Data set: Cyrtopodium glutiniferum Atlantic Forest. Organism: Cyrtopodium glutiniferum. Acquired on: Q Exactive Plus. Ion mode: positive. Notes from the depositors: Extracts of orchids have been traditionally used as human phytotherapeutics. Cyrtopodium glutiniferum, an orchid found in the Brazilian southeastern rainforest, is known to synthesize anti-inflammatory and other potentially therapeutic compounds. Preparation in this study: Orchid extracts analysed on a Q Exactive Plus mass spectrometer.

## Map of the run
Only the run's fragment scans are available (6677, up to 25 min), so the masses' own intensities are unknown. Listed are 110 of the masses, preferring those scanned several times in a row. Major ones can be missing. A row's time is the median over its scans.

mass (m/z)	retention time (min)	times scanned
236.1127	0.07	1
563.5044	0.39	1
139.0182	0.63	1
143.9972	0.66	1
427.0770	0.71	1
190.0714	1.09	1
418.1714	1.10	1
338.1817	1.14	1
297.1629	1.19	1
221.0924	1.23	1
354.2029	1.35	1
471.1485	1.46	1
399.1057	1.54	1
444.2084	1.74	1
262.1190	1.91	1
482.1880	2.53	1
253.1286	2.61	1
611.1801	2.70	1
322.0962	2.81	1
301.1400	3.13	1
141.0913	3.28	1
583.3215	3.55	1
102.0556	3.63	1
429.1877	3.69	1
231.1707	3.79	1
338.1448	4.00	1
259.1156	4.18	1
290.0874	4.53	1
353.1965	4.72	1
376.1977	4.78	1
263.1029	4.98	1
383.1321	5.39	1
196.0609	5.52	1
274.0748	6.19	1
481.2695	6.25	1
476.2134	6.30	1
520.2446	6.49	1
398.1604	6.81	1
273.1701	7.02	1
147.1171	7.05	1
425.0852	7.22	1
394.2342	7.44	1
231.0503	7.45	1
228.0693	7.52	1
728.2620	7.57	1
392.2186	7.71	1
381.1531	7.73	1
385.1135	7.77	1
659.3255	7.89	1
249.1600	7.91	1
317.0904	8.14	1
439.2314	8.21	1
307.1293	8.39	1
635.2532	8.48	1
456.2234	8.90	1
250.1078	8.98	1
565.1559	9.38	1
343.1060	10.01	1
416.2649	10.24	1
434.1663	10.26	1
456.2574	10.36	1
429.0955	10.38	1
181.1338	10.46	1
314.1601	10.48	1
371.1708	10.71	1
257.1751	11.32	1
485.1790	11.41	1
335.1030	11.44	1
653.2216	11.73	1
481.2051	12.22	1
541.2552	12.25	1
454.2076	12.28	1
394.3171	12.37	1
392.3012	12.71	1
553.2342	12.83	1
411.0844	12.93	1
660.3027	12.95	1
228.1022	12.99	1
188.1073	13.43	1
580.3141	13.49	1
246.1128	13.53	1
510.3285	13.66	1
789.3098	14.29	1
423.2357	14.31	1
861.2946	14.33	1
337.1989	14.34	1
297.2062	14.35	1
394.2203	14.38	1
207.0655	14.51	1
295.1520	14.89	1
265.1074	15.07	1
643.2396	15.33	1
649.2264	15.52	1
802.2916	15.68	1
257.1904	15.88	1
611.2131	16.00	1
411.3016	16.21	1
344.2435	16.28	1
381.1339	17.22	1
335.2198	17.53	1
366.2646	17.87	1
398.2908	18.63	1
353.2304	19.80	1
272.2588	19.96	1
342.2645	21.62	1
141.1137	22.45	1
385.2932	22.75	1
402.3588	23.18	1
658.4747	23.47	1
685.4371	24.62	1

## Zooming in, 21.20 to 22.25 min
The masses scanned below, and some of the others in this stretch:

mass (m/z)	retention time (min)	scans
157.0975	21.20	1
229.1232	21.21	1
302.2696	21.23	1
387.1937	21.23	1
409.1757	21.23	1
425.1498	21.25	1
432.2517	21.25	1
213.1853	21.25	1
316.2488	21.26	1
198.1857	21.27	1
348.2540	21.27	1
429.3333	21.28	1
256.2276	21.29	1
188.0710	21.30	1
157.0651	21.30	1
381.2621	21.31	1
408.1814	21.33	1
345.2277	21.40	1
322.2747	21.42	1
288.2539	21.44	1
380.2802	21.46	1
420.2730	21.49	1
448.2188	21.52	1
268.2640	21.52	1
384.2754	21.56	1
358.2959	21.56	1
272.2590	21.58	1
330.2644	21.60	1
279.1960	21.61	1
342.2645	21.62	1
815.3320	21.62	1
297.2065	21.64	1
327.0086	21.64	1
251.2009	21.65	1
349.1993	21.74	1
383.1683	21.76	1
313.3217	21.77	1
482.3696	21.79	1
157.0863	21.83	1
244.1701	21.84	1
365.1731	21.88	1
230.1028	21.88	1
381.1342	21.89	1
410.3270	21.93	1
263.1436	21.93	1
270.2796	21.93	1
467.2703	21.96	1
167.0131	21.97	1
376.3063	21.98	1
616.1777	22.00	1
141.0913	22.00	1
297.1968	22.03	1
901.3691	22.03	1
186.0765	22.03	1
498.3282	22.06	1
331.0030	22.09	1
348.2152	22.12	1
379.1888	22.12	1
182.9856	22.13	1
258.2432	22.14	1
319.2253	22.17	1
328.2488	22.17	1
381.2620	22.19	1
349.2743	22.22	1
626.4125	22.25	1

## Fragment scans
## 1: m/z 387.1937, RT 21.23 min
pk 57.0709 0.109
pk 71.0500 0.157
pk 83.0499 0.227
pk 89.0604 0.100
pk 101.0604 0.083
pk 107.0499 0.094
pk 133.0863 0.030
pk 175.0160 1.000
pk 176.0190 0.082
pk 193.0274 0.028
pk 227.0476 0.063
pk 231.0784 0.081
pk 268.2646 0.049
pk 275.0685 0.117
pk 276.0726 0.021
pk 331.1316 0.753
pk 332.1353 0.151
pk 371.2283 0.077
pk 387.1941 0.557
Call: Tentative composition C21H27N2O5+.
Annotated peaks:
387.1941 = C21H27N2O5+ precursor
331.1316 = C17H19N2O5+ (C4H8 lost)
275.0685 = C13H11N2O5+
231.0784 = C12H11N2O3+
107.0499 = C7H7O+
101.0604 = C5H9O2+
83.0499 = C5H7O+
71.0500 = C4H7O+
57.0709 = C4H9+

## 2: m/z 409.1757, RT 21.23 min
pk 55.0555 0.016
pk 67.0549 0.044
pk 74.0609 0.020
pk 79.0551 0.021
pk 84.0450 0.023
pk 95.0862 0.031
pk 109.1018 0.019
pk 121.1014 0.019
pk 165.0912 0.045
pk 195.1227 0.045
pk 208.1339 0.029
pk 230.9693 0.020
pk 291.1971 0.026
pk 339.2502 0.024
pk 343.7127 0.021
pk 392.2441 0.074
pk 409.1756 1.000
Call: Tentative composition C21H26N2NaO5+. Another ion of the same compound would help confirm this.
Annotated peaks:
409.1756 = C21H26N2NaO5+ precursor
291.1971 = C19H26NNa+•
208.1339 = C12H18NO2+
165.0912 = C10H13O2+
121.1014 = C9H13+
109.1018 = C8H13+
95.0862 = C7H11+
84.0450 = C4H6NO+
79.0551 = C6H7+
74.0609 = C3H8NO+
67.0549 = C5H7+
55.0555 = C4H7+

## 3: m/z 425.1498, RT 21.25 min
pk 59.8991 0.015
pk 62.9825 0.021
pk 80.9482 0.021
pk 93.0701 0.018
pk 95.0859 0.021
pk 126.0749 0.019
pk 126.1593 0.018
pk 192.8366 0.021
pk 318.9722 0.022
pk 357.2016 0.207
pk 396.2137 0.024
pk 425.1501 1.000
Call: By mass alone: 95.0859 C7H11+, 93.0701 C7H9+.

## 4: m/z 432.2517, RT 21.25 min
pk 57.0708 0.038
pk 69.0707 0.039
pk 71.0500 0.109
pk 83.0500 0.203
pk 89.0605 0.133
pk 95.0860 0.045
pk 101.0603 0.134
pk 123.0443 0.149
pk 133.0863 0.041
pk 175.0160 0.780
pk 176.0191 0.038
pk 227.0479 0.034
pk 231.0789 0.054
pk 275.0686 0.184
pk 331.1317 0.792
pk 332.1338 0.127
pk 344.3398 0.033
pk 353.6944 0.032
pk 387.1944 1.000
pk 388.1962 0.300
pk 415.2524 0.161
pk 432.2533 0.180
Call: Formula candidates: C21H39NO6P+, score 0.38. Neutral losses: C2H7N to 387.1944. By mass alone: 123.0443 C7H7O2+, 101.0603 C5H9O2+, 89.0605 C4H9O2+, 83.0500 C5H7O+, 71.0500 C4H7O+.

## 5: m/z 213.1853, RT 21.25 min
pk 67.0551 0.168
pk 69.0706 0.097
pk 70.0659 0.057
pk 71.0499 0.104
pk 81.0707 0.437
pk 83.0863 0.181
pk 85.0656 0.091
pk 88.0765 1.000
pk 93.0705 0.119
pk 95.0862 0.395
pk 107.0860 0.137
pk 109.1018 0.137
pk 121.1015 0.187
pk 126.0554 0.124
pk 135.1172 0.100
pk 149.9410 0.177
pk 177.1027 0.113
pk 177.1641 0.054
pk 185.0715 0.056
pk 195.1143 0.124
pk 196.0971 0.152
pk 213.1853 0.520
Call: C13H25O2+; most likely C13H24O2 as [M+H]+. No structure assigned.

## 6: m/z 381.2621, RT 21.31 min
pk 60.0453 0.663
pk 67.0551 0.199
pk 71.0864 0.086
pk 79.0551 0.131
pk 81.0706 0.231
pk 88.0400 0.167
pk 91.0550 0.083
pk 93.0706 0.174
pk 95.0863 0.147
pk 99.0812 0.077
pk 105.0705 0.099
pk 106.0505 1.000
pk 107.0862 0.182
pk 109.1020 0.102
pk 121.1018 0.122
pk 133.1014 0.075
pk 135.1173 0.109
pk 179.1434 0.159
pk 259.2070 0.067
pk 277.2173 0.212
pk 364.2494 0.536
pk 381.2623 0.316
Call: By mass alone: 135.1173 C10H15+, 121.1018 C9H13+, 109.1020 C8H13+, 107.0862 C8H11+, 106.0505 C3H8NO3+, 105.0705 C8H9+, 99.0812 C6H11O+, 95.0863 C7H11+, 93.0706 C7H9+, 91.0550 C7H7+, 88.0400 C3H6NO2+, 81.0706 C6H9+, 79.0551 C6H7+.

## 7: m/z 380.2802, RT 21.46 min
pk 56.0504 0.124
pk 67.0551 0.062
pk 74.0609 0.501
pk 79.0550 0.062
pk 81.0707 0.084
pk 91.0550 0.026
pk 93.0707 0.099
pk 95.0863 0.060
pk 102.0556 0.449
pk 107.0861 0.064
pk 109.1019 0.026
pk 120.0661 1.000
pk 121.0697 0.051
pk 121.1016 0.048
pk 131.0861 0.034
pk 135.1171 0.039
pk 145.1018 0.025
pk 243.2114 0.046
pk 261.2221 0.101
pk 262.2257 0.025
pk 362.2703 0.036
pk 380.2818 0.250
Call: C22H38NO4+; most likely C22H37NO4 as [M+H]+. No structure assigned. Class: Carboxylic acids and derivatives.
Annotated peaks:
380.2818 = C22H38NO4+ precursor
261.2221 = C18H29O+
243.2114 = C18H27+
121.1016 = C9H13+
120.0661 = C4H10NO3+
107.0861 = C8H11+
102.0556 = C4H8NO2+
95.0863 = C7H11+
93.0707 = C7H9+
81.0707 = C6H9+
79.0550 = C6H7+
74.0609 = C3H8NO+
67.0551 = C5H7+
56.0504 = C3H6N+

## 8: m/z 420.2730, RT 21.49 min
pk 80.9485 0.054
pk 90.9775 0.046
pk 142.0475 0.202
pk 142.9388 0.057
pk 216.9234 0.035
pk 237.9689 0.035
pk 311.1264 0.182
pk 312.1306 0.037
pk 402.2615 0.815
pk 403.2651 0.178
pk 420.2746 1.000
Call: Tentative composition C22H39NNaO5+. This scan alone may not settle the call.

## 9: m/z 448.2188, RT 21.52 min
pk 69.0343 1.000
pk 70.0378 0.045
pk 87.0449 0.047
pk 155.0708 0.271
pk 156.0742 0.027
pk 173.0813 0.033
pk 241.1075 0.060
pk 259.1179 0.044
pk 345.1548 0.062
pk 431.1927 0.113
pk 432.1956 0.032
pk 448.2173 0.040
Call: [M+NH4]+ of C20H30O10; best candidate, uncertain: CC1CC(=O)OC(C)CC(=O)OC(C)CC(=O)OC(C)CC(=O)OC(C)CC(=O)O1. Class: Carboxylic acids and derivatives.
Annotated peaks:
448.2173 = C20H34NO10+ precursor
431.1927 = C20H31O10+ (NH3 lost)
241.1075 = C12H17O5+
155.0708 = C8H11O3+
87.0449 = C4H7O2+
69.0343 = C4H5O+
Structure candidates for C20H30O10 [M+NH4]+, most likely first:
CC1CC(=O)OC(C)CC(=O)OC(C)CC(=O)OC(C)CC(=O)OC(C)CC(=O)O1, p=52%
not listed, p=48%

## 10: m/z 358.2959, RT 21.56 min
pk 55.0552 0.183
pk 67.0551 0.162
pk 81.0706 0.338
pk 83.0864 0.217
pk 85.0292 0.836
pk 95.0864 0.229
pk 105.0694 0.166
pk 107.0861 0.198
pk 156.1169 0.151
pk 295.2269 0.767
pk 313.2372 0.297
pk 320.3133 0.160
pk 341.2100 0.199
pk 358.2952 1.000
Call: Tentative composition C20H40NO4+.
Annotated peaks:
358.2952 = C20H40NO4+ precursor
107.0861 = C8H11+
95.0864 = C7H11+
85.0292 = C4H5O2+
83.0864 = C6H11+
81.0706 = C6H9+
67.0551 = C5H7+
55.0552 = C4H7+

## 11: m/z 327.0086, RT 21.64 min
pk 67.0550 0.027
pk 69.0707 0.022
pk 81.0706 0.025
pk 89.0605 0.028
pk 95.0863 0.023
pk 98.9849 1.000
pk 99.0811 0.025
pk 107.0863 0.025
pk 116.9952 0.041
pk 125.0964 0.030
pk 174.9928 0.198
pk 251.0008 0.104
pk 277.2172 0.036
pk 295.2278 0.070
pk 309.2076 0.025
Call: Tentative composition C9H19Cl3O4P+.

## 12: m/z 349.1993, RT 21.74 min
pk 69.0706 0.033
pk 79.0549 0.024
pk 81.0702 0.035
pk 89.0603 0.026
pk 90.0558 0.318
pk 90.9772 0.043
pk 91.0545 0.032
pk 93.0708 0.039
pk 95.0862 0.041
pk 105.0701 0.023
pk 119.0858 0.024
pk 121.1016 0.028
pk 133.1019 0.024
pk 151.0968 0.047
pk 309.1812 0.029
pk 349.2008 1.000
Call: Tentative composition C18H30NaO5+. Another ion of the same compound would help confirm this.

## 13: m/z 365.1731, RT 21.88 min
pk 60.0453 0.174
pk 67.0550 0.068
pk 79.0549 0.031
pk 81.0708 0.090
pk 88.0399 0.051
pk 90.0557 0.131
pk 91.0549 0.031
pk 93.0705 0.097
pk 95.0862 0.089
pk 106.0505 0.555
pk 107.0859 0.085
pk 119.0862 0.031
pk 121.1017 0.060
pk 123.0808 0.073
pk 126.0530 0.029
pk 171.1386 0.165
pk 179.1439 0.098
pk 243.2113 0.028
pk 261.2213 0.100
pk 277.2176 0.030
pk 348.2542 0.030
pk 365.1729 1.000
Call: By mass alone: 171.1386 C10H19O2+, 123.0808 C8H11O+, 121.1017 C9H13+, 119.0862 C9H11+, 107.0859 C8H11+, 106.0505 C3H8NO3+, 95.0862 C7H11+, 93.0705 C7H9+, 91.0549 C7H7+, 90.0557 C3H8NO2+, 88.0399 C3H6NO2+, 81.0708 C6H9+, 79.0549 C6H7+, 67.0550 C5H7+.

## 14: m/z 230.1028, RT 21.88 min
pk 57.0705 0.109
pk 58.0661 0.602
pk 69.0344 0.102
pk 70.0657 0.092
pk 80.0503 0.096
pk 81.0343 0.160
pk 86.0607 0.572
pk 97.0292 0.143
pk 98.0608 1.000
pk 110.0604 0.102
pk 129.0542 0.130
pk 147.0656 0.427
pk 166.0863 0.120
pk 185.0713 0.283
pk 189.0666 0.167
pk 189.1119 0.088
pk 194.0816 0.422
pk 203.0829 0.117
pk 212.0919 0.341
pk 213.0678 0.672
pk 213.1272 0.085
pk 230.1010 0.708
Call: Neutral losses: H2O to 212.0919, 2 H2O to 194.0816, CH2O2 + H2O to 166.0863, C5H8O4 to 98.0608. By mass alone: 110.0604 C6H8NO+, 98.0608 C5H8NO+, 97.0292 C5H5O2+, 86.0607 C4H8NO+, 81.0343 C5H5O+, 80.0503 C5H6N+, 70.0657 C4H8N+, 69.0344 C4H5O+, 57.0705 C4H9+.

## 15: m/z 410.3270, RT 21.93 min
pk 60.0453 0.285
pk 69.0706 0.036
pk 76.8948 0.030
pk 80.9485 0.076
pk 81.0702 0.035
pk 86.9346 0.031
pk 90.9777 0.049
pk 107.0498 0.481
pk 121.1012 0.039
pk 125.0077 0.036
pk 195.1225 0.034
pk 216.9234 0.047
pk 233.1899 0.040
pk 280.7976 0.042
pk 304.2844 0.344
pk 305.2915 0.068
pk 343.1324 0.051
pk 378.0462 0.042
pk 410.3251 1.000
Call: By mass alone: 107.0498 C7H7O+, 81.0702 C6H9+, 69.0706 C5H9+.

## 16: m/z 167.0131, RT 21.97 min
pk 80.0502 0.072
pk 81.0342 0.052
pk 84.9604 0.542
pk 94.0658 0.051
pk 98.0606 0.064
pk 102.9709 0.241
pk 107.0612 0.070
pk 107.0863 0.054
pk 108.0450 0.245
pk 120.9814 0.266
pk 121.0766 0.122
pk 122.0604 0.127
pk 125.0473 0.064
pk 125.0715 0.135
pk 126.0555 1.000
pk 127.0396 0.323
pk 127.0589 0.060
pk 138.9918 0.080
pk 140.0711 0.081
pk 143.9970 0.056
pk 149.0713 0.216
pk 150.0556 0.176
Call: No annotation.

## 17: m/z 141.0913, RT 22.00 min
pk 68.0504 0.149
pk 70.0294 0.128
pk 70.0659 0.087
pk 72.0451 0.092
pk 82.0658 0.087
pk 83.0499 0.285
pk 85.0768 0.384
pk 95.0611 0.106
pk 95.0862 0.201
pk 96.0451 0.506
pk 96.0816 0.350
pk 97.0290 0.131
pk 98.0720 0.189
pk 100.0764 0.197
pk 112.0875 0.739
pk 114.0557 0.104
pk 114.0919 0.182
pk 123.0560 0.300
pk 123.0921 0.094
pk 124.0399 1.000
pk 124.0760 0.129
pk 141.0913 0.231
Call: C8H13O2+; most likely C8H12O2 as [M+H]+. No structure assigned.

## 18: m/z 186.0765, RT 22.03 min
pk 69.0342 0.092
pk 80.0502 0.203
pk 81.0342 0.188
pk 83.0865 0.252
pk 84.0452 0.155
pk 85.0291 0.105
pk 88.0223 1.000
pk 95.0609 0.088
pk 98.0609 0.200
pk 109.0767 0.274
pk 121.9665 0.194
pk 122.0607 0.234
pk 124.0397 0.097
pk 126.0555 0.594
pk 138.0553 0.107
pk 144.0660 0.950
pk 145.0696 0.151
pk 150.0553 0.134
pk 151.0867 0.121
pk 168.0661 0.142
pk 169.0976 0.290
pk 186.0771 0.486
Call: Ion formula C8H12NO4+; adduct and structure open.
Annotated peaks:
186.0771 = C8H12NO4+ precursor
168.0661 = C8H10NO3+ (H2O lost)
150.0553 = C8H8NO2+ (2 H2O lost)
144.0660 = C6H10NO3+ (C2H2O lost)
138.0553 = C7H8NO2+ (CH4O2 lost)
126.0555 = C6H8NO2+ (C2H4O2 lost)
124.0397 = C6H6NO2+ (C2H6O2 lost)
122.0607 = C7H8NO+ (CH2O2 + H2O lost)
98.0609 = C5H8NO+ (C3H4O3 lost)
85.0291 = C4H5O2+
84.0452 = C4H6NO+
83.0865 = C6H11+
81.0342 = C5H5O+
80.0502 = C5H6N+
69.0342 = C4H5O+
Structure candidates, most likely first:
N-Acetyl-D-Mannosamine, CC(=O)NC(C=O)C(O)C(O)C(O)CO as [M+H-2H2O]+, p=22%
2-Acetamidoglucal, CC(=O)NC1=COC(CO)C(O)C1O as [M+H-H2O]+, p=6%
CC(=O)NC1C2OCC(O2)C(O)C1O as [M+H-H2O]+, p=4%
not listed, p=68%

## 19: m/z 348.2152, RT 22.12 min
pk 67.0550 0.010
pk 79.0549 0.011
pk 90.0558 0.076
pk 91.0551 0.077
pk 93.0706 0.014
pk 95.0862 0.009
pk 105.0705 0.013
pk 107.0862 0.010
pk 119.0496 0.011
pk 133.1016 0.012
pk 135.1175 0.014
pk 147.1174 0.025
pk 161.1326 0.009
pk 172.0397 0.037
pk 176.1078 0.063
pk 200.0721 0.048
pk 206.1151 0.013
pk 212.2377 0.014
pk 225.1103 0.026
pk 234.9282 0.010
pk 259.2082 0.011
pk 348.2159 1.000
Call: C18H31NNaO4+; most likely C18H31NO4 as [M+Na]+. No structure assigned. This scan alone may not settle the call.
Annotated peaks:
348.2159 = C18H31NNaO4+ precursor
225.1103 = C10H18NaO4+
212.2377 = C14H30N+
176.1078 = C11H14NO+
161.1326 = C12H17+
147.1174 = C11H15+
135.1175 = C10H15+
133.1016 = C10H13+
119.0496 = C8H7O+
107.0862 = C8H11+
105.0705 = C8H9+
95.0862 = C7H11+
93.0706 = C7H9+
91.0551 = C7H7+
90.0558 = C3H8NO2+
79.0549 = C6H7+
67.0550 = C5H7+

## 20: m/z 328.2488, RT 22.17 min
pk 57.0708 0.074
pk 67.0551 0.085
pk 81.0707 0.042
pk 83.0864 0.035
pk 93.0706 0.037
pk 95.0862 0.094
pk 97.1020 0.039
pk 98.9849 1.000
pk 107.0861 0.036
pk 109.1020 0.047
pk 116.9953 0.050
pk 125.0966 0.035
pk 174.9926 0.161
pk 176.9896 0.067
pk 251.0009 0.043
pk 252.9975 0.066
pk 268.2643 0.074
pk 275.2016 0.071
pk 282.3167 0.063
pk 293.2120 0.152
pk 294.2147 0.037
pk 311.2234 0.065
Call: C18H34NO4+; most likely C18H30O4 as [M+NH4]+. No structure assigned. Much of the strong signal is not assigned to this ion.

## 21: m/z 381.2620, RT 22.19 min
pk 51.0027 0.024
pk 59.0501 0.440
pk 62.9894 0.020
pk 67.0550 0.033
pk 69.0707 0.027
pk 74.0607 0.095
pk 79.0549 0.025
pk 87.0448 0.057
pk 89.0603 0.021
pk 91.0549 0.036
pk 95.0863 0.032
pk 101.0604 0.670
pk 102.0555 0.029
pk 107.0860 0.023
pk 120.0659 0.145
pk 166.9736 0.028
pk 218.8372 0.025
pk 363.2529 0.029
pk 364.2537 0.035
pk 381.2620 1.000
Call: By mass alone: 120.0659 C4H10NO3+, 101.0604 C5H9O2+, 91.0549 C7H7+, 87.0448 C4H7O2+, 74.0607 C3H8NO+.

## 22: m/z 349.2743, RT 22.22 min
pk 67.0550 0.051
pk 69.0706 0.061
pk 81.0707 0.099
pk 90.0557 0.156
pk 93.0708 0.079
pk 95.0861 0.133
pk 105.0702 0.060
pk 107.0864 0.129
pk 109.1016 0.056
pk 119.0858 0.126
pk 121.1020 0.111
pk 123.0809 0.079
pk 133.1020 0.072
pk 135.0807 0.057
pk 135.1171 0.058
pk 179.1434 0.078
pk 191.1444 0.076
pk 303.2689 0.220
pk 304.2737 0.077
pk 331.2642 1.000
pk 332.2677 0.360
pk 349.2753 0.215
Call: C22H37O3+; most likely C22H36O3 as [M+H]+. No structure assigned.
Annotated peaks:
349.2753 = C22H37O3+ precursor
331.2642 = C22H35O2+ (H2O lost)
303.2689 = C21H35O+ (CH2O2 lost)
191.1444 = C13H19O+
179.1434 = C12H19O+
135.1171 = C10H15+
135.0807 = C9H11O+
133.1020 = C10H13+
123.0809 = C8H11O+
121.1020 = C9H13+
119.0858 = C9H11+
109.1016 = C8H13+
107.0864 = C8H11+
105.0702 = C8H9+
95.0861 = C7H11+
93.0708 = C7H9+
81.0707 = C6H9+
69.0706 = C5H9+
67.0550 = C5H7+

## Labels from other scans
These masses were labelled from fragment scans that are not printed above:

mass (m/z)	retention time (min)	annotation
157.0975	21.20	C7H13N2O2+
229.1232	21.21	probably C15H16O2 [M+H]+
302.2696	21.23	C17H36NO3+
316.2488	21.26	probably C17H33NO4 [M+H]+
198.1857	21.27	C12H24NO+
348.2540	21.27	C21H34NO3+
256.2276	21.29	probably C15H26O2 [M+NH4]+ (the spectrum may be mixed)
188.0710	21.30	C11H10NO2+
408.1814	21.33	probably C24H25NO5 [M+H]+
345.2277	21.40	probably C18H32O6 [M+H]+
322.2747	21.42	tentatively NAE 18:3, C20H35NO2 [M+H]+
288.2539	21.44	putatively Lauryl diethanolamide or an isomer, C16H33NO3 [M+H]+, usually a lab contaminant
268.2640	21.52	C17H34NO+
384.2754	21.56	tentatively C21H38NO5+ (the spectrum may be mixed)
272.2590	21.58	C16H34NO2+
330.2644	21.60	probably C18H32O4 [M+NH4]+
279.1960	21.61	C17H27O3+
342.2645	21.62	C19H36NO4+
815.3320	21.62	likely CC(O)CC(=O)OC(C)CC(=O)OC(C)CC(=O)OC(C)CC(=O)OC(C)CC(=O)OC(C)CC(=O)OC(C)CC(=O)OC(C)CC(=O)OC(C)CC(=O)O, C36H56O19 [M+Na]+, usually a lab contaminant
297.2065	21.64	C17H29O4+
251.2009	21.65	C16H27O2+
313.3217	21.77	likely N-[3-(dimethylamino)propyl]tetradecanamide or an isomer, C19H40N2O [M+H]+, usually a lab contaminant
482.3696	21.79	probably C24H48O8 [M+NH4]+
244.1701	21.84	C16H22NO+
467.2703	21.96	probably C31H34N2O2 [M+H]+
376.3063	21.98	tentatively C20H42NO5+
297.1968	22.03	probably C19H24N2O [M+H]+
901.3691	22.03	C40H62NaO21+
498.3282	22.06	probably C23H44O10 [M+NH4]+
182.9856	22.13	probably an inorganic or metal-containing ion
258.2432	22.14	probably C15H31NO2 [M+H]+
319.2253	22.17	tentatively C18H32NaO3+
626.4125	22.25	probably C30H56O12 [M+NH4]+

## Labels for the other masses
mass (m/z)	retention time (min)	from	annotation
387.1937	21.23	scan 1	tentatively C21H27N2O5+
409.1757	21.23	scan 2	tentatively C21H26N2NaO5+
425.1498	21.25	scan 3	unassigned
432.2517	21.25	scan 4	unassigned
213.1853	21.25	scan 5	probably C13H24O2 [M+H]+
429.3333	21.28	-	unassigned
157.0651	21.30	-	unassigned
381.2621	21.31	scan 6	unassigned
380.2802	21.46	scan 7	probably C22H37NO4 [M+H]+
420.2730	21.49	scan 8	tentatively C22H39NNaO5+
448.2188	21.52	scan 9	tentatively CC1CC(=O)OC(C)CC(=O)OC(C)CC(=O)OC(C)CC(=O)OC(C)CC(=O)O1, C20H30O10 [M+NH4]+, usually a lab contaminant
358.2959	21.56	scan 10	tentatively C20H40NO4+
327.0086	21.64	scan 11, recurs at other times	tentatively C9H19Cl3O4P+ (perhaps background, or a peak's tail)
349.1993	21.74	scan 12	tentatively C18H30NaO5+
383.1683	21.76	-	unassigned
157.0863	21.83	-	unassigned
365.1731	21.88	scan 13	unassigned
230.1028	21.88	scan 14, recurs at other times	unassigned (perhaps background, or a peak's tail)
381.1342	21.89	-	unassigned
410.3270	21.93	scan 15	unassigned
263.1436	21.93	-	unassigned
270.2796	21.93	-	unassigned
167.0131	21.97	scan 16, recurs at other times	unassigned (perhaps background, or a peak's tail)
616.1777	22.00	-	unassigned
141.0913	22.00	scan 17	probably C8H12O2 [M+H]+
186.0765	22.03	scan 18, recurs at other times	C8H12NO4+ (perhaps background, or a peak's tail)
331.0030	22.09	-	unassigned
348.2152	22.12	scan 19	probably C18H31NO4 [M+Na]+
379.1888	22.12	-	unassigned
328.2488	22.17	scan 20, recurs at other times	probably C18H30O4 [M+NH4]+ (the spectrum may be mixed) (perhaps background, or a peak's tail)
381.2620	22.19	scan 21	unassigned
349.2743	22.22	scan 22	probably C22H36O3 [M+H]+